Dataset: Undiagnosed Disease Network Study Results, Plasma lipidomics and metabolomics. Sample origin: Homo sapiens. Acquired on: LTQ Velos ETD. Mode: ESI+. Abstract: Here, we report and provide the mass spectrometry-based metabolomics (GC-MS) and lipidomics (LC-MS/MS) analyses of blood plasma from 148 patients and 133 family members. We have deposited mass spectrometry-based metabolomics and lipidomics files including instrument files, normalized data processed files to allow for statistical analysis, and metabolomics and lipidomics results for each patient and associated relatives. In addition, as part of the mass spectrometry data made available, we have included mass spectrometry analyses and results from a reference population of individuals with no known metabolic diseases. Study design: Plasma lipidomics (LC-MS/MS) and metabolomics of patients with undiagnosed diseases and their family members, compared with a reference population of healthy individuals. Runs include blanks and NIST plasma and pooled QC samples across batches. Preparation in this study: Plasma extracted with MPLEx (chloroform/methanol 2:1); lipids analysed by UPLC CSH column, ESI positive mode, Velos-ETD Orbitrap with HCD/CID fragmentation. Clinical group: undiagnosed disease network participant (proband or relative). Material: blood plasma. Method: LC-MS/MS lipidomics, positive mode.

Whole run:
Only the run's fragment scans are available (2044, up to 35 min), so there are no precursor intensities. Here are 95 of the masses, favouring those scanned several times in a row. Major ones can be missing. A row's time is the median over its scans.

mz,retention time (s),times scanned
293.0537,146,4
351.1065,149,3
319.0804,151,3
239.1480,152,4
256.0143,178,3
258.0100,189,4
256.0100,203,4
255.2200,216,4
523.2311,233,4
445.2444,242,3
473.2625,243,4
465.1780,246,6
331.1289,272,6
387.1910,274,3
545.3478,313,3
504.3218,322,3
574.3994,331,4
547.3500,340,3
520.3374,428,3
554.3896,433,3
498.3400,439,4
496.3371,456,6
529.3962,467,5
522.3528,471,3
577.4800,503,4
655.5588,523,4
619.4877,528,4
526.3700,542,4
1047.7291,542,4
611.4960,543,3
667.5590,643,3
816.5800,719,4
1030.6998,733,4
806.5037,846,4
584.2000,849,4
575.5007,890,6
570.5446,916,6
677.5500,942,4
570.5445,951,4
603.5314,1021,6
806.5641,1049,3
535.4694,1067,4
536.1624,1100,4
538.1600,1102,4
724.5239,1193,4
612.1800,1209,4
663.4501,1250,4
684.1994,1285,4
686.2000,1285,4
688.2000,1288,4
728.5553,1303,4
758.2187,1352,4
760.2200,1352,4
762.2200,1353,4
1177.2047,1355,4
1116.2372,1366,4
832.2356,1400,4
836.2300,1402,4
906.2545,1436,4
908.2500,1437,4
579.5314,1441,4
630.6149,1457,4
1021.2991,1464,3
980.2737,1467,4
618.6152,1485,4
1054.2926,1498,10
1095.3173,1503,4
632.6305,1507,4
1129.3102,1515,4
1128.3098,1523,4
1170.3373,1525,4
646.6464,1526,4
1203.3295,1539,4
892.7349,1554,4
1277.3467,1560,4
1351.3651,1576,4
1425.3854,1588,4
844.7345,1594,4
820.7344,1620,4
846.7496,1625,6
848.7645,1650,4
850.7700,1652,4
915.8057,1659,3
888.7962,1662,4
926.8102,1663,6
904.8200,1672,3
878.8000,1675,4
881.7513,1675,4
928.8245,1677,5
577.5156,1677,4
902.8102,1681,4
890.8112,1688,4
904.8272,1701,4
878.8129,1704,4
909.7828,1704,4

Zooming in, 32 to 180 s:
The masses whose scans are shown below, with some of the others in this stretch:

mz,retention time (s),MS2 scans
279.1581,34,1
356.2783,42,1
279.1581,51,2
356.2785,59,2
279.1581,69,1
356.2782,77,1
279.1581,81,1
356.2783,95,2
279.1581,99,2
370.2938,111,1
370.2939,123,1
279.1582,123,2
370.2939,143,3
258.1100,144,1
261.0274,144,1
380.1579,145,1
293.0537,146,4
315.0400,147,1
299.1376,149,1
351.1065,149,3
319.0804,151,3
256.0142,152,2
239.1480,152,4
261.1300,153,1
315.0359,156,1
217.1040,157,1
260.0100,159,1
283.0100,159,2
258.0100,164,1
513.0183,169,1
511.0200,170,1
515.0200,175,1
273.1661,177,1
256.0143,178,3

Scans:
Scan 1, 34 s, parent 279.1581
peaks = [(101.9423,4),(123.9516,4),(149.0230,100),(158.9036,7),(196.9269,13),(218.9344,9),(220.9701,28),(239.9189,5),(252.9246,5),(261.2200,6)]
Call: C16H23O4+; most likely C16H22O4 as [M+H]+. No structure assigned. Likely class: Benzene and substituted derivatives. This scan alone may not settle the call.
Structure candidates for C16H22O4 [M+H]+, most likely first: Dibutyl phthalate, CCCCOC(=O)c1ccccc1C(=O)OCCCC, p=25%; Diisobutyl phthalate, CC(C)COC(=O)c1ccccc1C(=O)OCC(C)C, p=7%; Octyl hydrogen phthalate, CCCCCCCCOC(=O)c1ccccc1C(=O)O, p=5%; none of these, p=63%
Assigned peaks: m/z 149.0230 C8H5O3+

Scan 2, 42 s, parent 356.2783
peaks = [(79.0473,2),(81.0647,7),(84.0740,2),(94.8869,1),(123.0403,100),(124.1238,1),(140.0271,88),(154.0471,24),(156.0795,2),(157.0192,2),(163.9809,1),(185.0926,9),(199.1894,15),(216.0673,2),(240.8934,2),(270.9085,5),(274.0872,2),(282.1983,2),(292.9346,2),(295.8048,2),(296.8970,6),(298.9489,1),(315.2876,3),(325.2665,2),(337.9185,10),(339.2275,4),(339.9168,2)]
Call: Ion formula probably C20H38NO4+. This scan alone may not settle the call.

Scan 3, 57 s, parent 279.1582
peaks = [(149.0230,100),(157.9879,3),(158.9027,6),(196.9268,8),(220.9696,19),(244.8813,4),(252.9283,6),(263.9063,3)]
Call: C16H23O4+; most likely C16H22O4 as [M+H]+. No structure assigned. Likely class: Benzene and substituted derivatives.
Assigned peaks: m/z 149.0230 C8H5O3+

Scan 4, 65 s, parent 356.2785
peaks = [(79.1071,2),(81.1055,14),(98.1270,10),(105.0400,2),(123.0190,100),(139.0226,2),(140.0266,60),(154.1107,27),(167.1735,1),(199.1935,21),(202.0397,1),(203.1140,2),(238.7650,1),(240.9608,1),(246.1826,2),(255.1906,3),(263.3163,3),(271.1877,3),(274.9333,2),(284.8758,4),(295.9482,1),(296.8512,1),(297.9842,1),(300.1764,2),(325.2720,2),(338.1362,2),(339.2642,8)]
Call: Ion formula probably C20H38NO4+. This scan alone may not settle the call. Much of the strong signal is not assigned to this ion.

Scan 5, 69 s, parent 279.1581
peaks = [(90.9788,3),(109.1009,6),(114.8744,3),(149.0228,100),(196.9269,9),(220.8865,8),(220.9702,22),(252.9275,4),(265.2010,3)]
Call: C16H23O4+; most likely C16H22O4 as [M+H]+. No structure assigned. Likely class: Benzene and substituted derivatives.
Assigned peaks: m/z 149.0228 C8H5O3+; m/z 109.1009 C8H13+

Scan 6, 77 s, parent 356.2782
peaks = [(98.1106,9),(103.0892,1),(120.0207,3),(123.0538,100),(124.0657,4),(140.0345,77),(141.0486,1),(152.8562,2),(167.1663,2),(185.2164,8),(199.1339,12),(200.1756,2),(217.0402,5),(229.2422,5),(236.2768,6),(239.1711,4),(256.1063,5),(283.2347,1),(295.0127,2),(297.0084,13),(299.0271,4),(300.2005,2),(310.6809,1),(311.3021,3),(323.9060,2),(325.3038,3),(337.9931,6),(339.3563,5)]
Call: Ion formula probably C20H38NO4+. This scan alone may not settle the call.

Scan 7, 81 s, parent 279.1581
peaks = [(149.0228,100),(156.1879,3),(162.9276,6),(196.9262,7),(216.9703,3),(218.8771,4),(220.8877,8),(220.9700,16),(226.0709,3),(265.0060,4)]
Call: C16H23O4+; most likely C16H22O4 as [M+H]+. No structure assigned. Likely class: Benzene and substituted derivatives.
Assigned peaks: m/z 149.0228 C8H5O3+

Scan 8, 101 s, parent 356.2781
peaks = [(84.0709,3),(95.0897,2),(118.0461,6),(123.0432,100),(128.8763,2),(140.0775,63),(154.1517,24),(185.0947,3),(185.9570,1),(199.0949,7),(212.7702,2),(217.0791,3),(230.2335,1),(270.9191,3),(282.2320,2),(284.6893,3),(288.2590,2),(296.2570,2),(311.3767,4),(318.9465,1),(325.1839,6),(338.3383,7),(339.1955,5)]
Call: Ion formula probably C20H38NO4+.
Assigned peaks: m/z 199.0949 C10H15O4+; m/z 123.0432 C7H7O2+

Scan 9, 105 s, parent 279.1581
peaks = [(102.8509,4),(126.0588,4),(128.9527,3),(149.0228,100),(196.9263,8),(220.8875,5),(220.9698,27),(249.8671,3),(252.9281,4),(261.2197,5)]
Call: C16H23O4+; most likely C16H22O4 as [M+H]+. No structure assigned. Likely class: Benzene and substituted derivatives.
Assigned peaks: m/z 149.0228 C8H5O3+

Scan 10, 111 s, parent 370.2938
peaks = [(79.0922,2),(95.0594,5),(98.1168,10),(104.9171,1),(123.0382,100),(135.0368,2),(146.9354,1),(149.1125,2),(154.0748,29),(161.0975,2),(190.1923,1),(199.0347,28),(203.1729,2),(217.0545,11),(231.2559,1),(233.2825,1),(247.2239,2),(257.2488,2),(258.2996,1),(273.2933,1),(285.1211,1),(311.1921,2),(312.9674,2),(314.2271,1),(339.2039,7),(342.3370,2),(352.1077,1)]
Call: Ion formula probably C21H40NO4+. This scan alone may not settle the call. Much of the strong signal is not assigned to this ion.

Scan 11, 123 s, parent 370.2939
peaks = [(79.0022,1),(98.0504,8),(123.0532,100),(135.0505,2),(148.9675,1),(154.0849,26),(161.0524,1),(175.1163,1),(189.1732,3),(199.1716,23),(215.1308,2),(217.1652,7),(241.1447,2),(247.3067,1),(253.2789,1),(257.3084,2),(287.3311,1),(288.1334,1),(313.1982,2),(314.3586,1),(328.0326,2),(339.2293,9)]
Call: Ion formula probably C21H40NO4+. This scan alone may not settle the call.

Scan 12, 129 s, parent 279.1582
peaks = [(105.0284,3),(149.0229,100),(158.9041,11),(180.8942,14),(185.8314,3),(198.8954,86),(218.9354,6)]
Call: C16H23O4+; most likely C16H22O4 as [M+H]+. No structure assigned.

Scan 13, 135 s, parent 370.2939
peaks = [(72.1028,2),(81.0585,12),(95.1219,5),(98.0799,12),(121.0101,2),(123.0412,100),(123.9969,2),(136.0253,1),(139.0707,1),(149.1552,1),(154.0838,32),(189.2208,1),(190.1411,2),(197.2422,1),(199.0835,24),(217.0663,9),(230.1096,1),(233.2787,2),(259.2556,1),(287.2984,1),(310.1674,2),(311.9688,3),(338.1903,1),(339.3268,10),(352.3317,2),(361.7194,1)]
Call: Ion formula probably C21H40NO4+. This scan alone may not settle the call.

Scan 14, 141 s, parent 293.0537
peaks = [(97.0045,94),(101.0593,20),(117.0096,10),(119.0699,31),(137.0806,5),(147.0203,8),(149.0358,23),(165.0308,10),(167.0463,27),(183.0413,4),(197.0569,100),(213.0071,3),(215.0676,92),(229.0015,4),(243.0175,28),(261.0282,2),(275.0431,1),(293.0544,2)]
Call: Likely inorganic or metal-containing ion. This scan alone may not settle the call.

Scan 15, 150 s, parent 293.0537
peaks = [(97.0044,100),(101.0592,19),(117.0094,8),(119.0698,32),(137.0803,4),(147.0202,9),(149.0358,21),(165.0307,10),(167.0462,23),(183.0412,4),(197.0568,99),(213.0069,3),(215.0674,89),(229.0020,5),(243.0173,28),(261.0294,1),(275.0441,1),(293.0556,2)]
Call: Likely inorganic or metal-containing ion. This scan alone may not settle the call.

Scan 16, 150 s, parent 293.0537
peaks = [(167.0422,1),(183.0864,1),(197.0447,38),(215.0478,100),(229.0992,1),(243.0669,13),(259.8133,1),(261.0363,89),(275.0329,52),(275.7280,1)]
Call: Likely inorganic or metal-containing ion. This scan alone may not settle the call.

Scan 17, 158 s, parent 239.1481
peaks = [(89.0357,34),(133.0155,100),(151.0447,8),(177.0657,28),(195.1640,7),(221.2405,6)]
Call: The ion is C10H23O6+. This scan alone may not settle the call. Much of the strong signal is not assigned to this ion.

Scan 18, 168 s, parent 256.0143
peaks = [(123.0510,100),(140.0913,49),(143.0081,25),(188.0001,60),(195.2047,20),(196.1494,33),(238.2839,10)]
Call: Ion formula probably C9H8Cl2N5+. This scan alone may not settle the call. Much of the strong signal is not assigned to this ion.

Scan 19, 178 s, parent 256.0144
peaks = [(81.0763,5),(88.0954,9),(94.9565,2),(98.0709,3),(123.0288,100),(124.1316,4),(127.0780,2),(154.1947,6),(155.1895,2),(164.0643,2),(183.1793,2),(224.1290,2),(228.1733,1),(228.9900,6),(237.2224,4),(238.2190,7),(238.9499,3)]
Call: Ion formula probably C9H8Cl2N5+. This scan alone may not settle the call. Much of the strong signal is not assigned to this ion.

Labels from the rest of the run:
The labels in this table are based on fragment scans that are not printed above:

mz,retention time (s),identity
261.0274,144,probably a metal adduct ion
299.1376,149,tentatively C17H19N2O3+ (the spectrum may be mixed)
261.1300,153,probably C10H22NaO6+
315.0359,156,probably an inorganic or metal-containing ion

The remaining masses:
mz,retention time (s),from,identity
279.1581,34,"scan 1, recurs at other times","probably C16H22O4 [M+H]+ (perhaps background, or a peak's tail)"
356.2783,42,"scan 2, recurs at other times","tentatively C20H38NO4+ (perhaps background, or a peak's tail)"
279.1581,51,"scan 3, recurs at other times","probably C16H22O4 [M+H]+ (perhaps background, or a peak's tail)"
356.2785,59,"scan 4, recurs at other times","tentatively C20H38NO4+ (the spectrum may be mixed) (perhaps background, or a peak's tail)"
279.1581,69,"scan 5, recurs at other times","probably C16H22O4 [M+H]+ (perhaps background, or a peak's tail)"
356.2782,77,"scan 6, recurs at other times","tentatively C20H38NO4+ (perhaps background, or a peak's tail)"
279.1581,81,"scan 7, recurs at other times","probably C16H22O4 [M+H]+ (perhaps background, or a peak's tail)"
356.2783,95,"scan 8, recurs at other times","tentatively C20H38NO4+ (perhaps background, or a peak's tail)"
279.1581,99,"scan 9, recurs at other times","probably C16H22O4 [M+H]+ (perhaps background, or a peak's tail)"
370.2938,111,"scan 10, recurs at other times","tentatively C21H40NO4+ (the spectrum may be mixed) (perhaps background, or a peak's tail)"
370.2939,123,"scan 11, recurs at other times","tentatively C21H40NO4+ (perhaps background, or a peak's tail)"
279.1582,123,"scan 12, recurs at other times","probably C16H22O4 [M+H]+ (perhaps background, or a peak's tail)"
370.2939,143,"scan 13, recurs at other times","tentatively C21H40NO4+ (perhaps background, or a peak's tail)"
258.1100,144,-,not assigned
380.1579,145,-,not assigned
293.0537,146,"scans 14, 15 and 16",probably an inorganic or metal-containing ion
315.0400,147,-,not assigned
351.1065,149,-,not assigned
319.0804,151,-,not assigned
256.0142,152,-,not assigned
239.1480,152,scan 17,probably C10H23O6+ (the spectrum may be mixed)
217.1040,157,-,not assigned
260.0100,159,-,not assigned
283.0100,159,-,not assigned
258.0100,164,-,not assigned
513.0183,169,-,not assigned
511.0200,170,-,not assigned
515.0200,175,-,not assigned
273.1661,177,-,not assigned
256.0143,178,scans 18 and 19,tentatively C9H8Cl2N5+ (the spectrum may be mixed)